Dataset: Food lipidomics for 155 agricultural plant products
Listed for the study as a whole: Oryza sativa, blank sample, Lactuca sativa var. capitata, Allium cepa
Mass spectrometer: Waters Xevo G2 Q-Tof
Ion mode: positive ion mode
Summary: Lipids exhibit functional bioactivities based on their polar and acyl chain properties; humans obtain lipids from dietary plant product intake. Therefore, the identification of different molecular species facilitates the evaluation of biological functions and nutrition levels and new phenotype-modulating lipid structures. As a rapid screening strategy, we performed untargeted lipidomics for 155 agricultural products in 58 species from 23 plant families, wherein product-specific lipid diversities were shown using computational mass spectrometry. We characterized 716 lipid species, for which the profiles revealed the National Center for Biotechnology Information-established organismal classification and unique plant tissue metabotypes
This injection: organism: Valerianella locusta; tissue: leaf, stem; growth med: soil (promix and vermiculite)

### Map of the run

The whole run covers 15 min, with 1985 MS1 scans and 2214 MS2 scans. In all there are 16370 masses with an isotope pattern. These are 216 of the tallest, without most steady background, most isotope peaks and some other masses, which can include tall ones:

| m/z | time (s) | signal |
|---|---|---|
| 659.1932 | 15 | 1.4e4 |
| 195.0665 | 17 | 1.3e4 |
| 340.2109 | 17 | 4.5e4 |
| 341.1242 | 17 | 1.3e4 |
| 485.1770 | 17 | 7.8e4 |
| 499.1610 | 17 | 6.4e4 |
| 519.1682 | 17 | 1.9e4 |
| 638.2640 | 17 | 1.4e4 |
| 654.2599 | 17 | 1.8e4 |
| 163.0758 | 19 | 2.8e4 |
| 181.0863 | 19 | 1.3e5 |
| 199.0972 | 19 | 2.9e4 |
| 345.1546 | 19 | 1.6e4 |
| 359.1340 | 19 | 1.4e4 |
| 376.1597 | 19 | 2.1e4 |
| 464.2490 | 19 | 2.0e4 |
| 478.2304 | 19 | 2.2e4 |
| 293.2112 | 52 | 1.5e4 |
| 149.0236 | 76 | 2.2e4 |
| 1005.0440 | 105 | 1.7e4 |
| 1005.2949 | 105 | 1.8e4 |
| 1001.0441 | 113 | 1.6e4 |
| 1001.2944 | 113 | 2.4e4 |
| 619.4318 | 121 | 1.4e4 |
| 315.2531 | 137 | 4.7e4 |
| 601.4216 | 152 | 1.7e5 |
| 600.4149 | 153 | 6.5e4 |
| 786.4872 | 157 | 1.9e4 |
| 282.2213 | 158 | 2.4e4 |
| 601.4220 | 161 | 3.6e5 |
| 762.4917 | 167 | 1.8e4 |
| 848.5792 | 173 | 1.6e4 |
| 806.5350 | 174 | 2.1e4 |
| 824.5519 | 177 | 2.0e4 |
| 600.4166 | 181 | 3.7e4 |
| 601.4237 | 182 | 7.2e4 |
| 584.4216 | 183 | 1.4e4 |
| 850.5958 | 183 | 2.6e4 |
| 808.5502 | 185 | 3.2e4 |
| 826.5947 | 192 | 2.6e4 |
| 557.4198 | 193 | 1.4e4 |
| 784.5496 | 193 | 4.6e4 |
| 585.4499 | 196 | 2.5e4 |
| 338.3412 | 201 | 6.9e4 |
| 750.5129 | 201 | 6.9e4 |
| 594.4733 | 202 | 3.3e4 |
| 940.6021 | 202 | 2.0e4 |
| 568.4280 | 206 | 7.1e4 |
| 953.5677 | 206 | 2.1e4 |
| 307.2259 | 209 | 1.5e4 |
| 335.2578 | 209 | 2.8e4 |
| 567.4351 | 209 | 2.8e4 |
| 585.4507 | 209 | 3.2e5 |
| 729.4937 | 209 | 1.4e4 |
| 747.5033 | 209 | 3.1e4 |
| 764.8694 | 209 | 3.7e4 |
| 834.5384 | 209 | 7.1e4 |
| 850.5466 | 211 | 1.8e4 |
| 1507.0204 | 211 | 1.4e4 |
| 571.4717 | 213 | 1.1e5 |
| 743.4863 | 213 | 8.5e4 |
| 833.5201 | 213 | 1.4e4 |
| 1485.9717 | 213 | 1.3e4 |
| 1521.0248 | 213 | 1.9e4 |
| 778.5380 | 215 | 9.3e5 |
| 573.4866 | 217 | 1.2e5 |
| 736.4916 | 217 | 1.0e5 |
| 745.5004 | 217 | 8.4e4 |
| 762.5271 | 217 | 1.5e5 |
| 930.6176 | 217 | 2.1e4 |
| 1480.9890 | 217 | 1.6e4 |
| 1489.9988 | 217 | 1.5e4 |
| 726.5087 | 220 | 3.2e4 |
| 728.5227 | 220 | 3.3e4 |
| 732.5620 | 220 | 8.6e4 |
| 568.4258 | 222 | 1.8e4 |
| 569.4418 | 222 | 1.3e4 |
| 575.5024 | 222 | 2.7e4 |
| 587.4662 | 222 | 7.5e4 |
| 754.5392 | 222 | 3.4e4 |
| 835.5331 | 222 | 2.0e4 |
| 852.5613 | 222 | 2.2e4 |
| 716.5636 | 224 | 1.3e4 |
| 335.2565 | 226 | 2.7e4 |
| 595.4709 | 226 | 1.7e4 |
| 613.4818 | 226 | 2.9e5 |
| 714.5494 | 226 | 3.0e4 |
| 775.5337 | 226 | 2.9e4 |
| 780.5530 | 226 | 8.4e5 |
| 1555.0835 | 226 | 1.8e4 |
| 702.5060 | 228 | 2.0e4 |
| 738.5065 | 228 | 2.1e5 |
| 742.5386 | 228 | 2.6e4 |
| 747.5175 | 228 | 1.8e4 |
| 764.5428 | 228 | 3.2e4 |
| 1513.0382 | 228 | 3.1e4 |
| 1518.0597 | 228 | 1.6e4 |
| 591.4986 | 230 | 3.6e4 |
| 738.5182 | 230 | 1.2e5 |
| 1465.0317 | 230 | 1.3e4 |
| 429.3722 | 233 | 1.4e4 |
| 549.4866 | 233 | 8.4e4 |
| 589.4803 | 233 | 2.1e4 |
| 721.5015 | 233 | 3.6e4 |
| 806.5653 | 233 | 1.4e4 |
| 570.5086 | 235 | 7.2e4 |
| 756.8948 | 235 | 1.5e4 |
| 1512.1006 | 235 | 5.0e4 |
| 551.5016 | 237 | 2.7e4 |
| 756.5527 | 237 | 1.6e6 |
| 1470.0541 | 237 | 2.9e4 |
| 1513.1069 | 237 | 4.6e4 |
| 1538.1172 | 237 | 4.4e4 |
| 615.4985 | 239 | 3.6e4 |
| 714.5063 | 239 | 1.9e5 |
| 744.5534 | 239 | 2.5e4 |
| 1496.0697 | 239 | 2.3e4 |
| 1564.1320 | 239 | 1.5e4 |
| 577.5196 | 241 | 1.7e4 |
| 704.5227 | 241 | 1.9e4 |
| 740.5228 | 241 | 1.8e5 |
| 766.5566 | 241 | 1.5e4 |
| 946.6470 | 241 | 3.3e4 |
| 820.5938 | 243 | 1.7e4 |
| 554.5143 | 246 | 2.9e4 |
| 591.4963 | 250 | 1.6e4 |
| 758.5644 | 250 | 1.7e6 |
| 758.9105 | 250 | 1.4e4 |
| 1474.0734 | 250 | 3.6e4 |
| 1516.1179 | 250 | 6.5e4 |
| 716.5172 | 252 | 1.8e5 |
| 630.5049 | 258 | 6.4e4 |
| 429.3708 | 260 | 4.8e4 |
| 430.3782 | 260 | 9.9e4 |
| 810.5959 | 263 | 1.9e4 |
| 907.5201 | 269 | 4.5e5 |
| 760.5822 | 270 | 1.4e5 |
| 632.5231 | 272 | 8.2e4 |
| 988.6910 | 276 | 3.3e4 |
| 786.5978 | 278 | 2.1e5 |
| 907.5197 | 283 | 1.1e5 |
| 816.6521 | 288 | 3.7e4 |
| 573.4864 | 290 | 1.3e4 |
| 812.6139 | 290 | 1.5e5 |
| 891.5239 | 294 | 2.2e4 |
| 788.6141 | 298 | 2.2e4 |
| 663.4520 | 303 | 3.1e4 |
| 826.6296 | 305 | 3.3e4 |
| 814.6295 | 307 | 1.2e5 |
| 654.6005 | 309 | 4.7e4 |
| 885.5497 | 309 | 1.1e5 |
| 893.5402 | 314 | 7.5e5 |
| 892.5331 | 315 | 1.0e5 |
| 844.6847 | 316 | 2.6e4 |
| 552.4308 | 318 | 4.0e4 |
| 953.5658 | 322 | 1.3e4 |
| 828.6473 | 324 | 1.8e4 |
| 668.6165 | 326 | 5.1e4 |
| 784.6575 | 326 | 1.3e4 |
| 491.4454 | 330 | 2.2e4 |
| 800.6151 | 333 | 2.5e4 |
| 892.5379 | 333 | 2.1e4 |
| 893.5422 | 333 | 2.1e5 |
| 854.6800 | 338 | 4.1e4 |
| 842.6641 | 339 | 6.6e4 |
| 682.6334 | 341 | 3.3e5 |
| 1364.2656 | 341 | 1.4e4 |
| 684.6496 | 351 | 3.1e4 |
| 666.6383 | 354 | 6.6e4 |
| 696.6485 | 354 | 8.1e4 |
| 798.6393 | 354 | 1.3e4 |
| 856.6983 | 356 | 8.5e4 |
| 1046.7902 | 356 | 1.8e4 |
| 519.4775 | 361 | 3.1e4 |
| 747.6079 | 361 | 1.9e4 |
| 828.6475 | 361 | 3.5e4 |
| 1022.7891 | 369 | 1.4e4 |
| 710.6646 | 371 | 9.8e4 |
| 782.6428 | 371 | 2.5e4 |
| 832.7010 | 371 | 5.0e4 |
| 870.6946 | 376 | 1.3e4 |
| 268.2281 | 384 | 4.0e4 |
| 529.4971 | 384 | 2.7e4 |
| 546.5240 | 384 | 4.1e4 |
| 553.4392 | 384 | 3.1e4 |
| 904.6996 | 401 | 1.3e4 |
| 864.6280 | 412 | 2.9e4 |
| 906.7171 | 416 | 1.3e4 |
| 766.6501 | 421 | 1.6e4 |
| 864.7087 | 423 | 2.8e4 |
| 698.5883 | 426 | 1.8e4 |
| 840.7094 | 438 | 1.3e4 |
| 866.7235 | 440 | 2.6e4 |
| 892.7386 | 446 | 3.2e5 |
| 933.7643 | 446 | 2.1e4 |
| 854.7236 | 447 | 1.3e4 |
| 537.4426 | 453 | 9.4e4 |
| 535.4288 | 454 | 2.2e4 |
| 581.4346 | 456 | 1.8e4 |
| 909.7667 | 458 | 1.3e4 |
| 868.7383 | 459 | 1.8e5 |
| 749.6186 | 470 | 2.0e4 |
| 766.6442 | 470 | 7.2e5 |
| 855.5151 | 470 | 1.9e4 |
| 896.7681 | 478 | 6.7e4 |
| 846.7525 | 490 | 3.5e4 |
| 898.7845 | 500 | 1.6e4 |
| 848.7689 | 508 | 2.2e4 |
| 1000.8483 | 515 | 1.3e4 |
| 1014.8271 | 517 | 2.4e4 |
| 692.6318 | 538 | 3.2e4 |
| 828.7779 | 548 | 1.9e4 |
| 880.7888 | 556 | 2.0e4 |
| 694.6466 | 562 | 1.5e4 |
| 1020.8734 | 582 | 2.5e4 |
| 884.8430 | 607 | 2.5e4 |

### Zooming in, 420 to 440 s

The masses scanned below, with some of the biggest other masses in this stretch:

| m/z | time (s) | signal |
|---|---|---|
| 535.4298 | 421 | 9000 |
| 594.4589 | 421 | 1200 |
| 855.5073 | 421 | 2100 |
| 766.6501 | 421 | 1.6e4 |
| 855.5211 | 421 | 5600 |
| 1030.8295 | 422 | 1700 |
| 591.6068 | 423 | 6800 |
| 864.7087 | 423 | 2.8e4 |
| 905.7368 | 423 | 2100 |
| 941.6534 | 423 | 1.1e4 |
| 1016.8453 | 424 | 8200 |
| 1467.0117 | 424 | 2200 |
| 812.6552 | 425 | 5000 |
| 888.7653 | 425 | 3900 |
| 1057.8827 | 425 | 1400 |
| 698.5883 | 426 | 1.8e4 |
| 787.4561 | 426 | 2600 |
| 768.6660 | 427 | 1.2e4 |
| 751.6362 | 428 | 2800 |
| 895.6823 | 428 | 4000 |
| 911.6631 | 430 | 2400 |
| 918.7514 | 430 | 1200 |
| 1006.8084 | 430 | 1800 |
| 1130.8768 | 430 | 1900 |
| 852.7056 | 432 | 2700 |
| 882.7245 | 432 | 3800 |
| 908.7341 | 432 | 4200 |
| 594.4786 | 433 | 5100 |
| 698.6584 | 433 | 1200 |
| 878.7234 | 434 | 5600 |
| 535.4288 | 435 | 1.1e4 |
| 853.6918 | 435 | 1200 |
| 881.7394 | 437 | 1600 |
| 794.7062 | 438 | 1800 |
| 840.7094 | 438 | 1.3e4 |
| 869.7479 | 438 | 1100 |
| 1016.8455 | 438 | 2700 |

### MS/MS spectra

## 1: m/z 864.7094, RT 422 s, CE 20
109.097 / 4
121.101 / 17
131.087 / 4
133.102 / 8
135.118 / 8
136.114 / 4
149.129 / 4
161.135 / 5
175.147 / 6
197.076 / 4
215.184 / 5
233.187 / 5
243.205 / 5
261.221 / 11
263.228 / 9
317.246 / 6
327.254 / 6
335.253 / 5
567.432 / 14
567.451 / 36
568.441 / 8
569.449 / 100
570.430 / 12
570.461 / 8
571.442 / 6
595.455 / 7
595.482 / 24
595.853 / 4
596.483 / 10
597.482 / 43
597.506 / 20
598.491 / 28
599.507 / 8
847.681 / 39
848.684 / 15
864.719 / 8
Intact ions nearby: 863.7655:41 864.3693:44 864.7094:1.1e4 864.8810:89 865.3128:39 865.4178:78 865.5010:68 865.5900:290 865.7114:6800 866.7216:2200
Composition C55H94NO6+; not identified further. Likely class: Glycerolipids.
Peaks:
- 133.102 C10H13+
- 135.118 C10H15+
- 175.147 C13H19+
- 261.221 C18H29O+
- 317.246 C21H33O2+
- 327.254 C19H35O4+
- 567.432 C36H57NO4+•
- 567.451 C33H61NO6+•
- 568.441 C36H58NO4+
- 570.430 C36H58O5+•
- 595.482 C35H65NO6+•
- 597.506 C36H69O6+
- 598.491 C39H66O4+•
- 847.681 C55H91O6+

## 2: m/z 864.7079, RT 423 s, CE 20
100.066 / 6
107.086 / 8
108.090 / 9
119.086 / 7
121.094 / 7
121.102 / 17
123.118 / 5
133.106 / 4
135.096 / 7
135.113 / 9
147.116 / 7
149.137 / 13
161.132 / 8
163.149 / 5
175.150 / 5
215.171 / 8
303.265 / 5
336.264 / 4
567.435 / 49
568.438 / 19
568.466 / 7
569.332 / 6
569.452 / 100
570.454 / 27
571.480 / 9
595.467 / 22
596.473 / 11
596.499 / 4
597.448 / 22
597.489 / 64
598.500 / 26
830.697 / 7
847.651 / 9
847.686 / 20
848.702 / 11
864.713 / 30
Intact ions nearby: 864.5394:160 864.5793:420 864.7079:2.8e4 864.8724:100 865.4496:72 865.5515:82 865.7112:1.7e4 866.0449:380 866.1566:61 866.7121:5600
Composition C55H94NO6+; not identified further.

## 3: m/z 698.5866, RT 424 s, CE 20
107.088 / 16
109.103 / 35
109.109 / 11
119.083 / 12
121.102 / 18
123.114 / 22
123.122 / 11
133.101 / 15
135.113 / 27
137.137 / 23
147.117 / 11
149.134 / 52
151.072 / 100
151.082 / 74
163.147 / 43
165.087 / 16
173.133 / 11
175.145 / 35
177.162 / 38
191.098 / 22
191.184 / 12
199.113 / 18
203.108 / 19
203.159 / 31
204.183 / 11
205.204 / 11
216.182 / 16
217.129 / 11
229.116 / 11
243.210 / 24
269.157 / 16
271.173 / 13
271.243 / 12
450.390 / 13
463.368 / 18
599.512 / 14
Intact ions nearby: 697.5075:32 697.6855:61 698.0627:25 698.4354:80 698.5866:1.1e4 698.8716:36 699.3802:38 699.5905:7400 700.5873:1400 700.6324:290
By mass alone: 173.133 C13H17+, 149.134 C11H17+, 147.117 C11H15+, 133.101 C10H13+. Formula: undetermined. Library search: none.

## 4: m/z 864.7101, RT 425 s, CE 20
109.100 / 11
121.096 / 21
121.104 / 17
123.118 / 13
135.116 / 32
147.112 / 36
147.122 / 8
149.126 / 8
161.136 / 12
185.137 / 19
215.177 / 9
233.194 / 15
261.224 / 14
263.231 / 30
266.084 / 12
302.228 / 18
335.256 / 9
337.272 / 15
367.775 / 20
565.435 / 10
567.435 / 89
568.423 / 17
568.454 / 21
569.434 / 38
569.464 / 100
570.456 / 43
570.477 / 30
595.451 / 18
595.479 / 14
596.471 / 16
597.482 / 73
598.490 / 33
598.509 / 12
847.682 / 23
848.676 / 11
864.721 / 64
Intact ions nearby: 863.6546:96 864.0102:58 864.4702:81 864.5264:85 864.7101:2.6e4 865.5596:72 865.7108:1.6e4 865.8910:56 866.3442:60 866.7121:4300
Composition C55H94NO6+; not identified further.

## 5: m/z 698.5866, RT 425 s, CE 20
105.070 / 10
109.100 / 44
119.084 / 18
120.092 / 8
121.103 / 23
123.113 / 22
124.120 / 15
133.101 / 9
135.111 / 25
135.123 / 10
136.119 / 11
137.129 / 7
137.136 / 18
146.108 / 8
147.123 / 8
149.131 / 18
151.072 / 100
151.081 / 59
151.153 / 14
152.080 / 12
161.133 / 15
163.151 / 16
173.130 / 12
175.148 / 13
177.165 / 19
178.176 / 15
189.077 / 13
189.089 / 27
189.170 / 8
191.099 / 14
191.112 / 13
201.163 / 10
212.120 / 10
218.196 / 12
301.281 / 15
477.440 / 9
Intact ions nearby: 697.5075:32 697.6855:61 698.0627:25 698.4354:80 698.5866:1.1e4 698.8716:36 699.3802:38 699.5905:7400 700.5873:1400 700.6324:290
By mass alone: 161.133 C12H17+, 133.101 C10H13+, 105.070 C8H9+. Formula: undetermined. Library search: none.

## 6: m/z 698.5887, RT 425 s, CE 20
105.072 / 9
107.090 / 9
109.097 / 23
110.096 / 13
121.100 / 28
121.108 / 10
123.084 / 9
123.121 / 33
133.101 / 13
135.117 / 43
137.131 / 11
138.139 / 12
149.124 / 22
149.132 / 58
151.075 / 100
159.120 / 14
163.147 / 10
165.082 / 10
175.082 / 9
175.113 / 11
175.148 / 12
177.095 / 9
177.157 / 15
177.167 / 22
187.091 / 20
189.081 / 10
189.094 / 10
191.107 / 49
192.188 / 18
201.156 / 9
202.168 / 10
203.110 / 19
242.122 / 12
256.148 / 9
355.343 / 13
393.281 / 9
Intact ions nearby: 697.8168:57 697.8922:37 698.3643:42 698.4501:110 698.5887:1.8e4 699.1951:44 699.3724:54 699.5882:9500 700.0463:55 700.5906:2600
By mass alone: 149.132 C11H17+, 135.117 C10H15+, 110.096 C7H12N+. Formula: undetermined. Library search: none.

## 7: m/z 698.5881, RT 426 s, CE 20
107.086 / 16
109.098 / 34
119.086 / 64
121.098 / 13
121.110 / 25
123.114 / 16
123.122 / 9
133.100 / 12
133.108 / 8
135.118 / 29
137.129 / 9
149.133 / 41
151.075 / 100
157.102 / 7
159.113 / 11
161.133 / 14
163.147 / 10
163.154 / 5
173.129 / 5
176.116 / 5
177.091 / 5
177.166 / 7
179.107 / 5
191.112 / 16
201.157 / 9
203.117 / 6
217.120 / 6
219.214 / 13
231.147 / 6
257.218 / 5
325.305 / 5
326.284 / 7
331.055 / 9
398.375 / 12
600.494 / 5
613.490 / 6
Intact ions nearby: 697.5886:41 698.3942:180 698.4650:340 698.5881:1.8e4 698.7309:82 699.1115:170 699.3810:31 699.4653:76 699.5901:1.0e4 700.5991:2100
By mass alone: 161.133 C12H17+, 157.102 C12H13+, 149.133 C11H17+, 119.086 C9H11+, 107.086 C8H11+. Formula: undetermined. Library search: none.

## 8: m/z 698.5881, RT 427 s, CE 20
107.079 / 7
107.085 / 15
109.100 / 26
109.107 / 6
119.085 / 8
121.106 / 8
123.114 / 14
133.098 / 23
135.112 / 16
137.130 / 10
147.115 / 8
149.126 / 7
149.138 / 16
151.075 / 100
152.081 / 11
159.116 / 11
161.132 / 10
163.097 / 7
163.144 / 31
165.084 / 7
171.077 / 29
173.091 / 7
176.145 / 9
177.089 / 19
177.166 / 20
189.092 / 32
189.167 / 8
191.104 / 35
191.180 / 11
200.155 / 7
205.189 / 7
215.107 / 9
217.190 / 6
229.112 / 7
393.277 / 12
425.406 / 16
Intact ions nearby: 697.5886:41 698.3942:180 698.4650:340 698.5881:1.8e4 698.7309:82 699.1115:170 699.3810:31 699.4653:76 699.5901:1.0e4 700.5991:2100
By mass alone: 163.144 C7H19N2O2+, 161.132 C12H17+, 135.112 C5H15N2O2+, 107.085 C8H11+. Formula: undetermined. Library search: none.

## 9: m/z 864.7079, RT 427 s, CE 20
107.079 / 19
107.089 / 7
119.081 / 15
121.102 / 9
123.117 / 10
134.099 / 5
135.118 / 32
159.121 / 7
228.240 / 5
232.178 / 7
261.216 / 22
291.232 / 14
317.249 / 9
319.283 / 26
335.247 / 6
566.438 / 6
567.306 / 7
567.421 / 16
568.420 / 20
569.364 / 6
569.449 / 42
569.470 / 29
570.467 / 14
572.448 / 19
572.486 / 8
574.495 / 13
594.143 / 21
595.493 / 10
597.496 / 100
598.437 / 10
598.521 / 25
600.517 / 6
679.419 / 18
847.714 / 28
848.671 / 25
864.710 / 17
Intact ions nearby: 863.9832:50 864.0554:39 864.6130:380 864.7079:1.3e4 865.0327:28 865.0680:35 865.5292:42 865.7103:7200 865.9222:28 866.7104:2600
Tentative composition C55H94NO6+. Likely class: Glycerolipids.
Peaks:
- 123.117 C9H15+
- 135.118 C10H15+
- 291.232 C19H31O2+
- 317.249 C21H33O2+
- 319.283 C18H39O4+
- 566.438 C33H60NO6+
- 570.467 C37H62O4+•
- 572.448 C36H60O5+•
- 595.493 C36H67O6+
- 598.521 C39H68NO3+
- 848.671 C54H90NO6+
- 864.710 C55H94NO6+ precursor

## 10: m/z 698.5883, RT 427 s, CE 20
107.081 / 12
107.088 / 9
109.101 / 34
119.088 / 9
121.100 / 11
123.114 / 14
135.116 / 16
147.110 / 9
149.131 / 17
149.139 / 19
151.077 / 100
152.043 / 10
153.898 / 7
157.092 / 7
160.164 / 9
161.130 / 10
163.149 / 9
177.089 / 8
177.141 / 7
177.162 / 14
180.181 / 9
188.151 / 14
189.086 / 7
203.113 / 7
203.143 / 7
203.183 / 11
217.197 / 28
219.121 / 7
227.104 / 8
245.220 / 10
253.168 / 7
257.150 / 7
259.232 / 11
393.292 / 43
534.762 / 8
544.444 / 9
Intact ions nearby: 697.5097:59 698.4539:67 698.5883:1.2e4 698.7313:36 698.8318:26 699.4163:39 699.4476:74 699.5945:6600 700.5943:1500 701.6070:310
By mass alone: 151.077 C9H11O2+, 149.139 C5H17N4O+, 107.081 C3H11N2O2+. Formula: undetermined. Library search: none.

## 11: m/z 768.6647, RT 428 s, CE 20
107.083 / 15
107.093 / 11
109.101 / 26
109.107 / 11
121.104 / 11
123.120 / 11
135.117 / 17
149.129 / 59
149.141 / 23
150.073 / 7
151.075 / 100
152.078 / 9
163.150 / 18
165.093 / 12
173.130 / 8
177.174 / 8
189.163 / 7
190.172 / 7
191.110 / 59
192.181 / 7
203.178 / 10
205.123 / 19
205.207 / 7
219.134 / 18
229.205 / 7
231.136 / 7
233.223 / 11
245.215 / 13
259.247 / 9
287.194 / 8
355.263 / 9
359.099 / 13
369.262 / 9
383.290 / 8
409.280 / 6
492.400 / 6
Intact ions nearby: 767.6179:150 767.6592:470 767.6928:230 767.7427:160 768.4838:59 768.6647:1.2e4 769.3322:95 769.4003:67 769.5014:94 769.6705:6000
Tentative composition C53H86NO2+. Much of the strong signal is not assigned to this ion.

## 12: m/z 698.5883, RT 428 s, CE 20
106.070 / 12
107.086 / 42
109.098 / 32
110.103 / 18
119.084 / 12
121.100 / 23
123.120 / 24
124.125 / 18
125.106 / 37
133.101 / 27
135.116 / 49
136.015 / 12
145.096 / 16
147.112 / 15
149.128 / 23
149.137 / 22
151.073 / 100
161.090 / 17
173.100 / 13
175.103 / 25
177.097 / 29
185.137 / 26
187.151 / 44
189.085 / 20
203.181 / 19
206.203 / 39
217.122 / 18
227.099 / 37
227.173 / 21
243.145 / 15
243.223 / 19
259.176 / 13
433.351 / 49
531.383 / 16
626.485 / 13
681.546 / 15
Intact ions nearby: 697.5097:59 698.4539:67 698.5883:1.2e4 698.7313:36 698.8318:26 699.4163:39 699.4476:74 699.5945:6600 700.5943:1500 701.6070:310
By mass alone: 147.112 C6H15N2O2+, 135.116 C10H15+, 133.101 C10H13+, 107.086 C8H11+. Formula: undetermined. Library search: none.

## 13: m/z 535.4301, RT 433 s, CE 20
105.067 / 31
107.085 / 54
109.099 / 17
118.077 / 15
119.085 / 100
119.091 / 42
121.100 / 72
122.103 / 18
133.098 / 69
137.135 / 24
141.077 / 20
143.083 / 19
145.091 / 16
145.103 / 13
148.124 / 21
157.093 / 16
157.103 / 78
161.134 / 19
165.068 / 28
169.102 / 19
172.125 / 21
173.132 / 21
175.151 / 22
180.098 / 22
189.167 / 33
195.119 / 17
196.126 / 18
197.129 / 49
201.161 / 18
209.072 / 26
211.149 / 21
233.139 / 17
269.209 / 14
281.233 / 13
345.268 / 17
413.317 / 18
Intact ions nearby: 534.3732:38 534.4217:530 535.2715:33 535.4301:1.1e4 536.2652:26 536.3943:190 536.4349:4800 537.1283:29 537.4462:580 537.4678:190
Tentative composition C40H55+. This scan alone may not settle the call. Much of the strong signal is not assigned to this ion.

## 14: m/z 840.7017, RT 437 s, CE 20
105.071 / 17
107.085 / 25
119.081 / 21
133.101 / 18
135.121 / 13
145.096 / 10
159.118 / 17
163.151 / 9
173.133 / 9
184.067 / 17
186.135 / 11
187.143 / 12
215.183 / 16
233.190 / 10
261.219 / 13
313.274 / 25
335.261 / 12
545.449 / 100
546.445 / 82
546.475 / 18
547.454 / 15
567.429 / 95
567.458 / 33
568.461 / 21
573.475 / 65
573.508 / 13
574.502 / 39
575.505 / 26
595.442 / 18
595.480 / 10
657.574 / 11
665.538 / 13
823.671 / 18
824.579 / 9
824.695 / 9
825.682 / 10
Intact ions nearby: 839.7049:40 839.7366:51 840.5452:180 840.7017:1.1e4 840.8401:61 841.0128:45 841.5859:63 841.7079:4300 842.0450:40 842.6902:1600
Tentative composition C53H94NO6+.
Peaks:
- 105.071 C8H9+
- 107.085 C8H11+
- 133.101 C10H13+
- 159.118 C12H15+
- 173.133 C13H17+
- 233.190 C16H25O+
- 313.274 C19H37O3+
- 546.475 C31H64NO6+
- 567.429 C36H57NO4+•
- 567.458 C34H63O6+
- 568.461 C33H62NO6+
- 573.475 C36H63NO4+•
- 573.508 C34H69O6+
- 574.502 C33H68NO6+
- 575.505 C37H67O4+
- 665.538 C43H71NO4+•
- 825.682 C52H91NO6+•

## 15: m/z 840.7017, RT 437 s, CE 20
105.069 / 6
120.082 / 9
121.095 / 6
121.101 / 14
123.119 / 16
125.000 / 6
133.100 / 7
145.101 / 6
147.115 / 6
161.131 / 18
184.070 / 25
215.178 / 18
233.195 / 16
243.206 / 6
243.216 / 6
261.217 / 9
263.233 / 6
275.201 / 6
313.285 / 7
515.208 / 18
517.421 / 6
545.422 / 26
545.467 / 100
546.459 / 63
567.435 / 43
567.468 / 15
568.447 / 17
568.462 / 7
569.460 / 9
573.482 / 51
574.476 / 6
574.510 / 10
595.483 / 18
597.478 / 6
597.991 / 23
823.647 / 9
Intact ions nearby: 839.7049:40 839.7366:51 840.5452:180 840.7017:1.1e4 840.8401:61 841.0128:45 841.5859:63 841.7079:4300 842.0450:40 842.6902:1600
Composition C53H94NO6+; not identified further. This scan alone may not settle the call.

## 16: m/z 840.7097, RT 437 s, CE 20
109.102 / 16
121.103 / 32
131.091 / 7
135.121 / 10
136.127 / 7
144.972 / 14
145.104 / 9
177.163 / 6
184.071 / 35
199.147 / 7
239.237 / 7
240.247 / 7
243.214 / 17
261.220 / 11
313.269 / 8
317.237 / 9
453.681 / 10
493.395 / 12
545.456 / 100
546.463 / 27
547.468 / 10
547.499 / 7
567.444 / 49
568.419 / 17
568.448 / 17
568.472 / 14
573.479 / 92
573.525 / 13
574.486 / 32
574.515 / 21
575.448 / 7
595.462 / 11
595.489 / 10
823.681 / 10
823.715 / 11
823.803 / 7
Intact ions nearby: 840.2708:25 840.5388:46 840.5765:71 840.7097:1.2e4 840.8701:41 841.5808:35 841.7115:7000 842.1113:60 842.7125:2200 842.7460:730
Mass differences fit NH3 to 823.681. By mass alone: 109.102 C8H13+. Formula: undetermined. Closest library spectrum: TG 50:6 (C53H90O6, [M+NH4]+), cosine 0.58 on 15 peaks; too weak to name it.

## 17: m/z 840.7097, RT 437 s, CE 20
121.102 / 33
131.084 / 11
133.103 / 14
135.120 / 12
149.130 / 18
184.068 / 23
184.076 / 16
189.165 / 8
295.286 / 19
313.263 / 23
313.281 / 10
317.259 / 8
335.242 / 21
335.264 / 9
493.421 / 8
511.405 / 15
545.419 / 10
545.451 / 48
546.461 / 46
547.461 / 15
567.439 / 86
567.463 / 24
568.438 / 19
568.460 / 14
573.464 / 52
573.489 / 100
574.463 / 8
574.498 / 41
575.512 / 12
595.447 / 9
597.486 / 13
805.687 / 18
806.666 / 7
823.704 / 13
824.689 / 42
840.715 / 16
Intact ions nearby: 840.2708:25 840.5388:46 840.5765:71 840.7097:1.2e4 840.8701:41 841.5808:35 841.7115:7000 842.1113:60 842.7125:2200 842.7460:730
Tentative composition C53H94NO6+. Likely class: Glycerolipids.
Peaks:
- 131.084 C10H11+
- 184.076 C12H10NO+
- 189.165 C14H21+
- 335.242 C17H35O6+
- 511.405 C33H53NO3+•
- 545.419 C34H57O5+
- 546.461 C35H62O4+•
- 547.461 C34H61NO4+•
- 567.439 C37H59O4+
- 567.463 C34H63O6+
- 568.438 C36H58NO4+
- 568.460 C33H62NO6+
- 573.489 C37H65O4+
- 574.498 C37H66O4+•
- 597.486 C39H65O4+
- 806.666 C52H88NO5+
- 823.704 C53H93NO5+•
- 824.689 C53H92O6+•
- 840.715 C53H94NO6+ precursor

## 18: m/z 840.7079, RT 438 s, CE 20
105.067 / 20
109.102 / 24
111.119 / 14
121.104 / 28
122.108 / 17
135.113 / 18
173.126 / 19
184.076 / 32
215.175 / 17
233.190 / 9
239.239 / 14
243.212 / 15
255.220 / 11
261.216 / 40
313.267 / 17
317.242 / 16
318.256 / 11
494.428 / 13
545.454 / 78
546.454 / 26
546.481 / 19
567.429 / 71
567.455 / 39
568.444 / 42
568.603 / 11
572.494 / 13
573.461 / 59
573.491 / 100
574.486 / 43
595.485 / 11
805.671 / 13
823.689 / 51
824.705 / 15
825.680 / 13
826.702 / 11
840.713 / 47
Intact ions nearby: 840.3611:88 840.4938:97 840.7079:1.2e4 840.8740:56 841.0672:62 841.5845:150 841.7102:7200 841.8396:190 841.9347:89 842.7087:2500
Mass differences fit H2O + NH3 to 805.671. By mass alone: 109.102 C8H13+. Formula: undetermined. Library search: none.

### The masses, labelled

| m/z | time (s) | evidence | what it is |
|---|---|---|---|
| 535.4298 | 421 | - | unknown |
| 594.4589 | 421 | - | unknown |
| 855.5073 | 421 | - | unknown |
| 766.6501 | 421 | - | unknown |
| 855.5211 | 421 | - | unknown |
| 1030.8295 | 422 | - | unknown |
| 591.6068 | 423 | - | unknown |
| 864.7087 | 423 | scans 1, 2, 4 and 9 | C55H94NO6+ |
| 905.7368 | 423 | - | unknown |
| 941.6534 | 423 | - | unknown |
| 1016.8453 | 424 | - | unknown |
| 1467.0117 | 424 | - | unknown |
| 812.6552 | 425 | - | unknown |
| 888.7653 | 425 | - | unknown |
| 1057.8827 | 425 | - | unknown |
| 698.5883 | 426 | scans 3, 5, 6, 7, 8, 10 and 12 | unknown |
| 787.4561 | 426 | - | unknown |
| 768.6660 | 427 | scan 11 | tentatively C53H86NO2+ (the spectrum may be mixed) |
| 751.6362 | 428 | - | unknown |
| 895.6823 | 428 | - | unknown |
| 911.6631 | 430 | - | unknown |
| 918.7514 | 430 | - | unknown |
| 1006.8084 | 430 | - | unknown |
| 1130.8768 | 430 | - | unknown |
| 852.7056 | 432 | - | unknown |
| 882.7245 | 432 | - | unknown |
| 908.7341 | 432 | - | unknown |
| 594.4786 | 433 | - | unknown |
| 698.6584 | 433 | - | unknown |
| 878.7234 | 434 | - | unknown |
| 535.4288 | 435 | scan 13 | tentatively C40H55+ (the spectrum may be mixed) |
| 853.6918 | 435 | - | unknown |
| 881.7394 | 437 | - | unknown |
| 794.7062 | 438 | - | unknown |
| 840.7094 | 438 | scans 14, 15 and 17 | tentatively C53H94NO6+ |
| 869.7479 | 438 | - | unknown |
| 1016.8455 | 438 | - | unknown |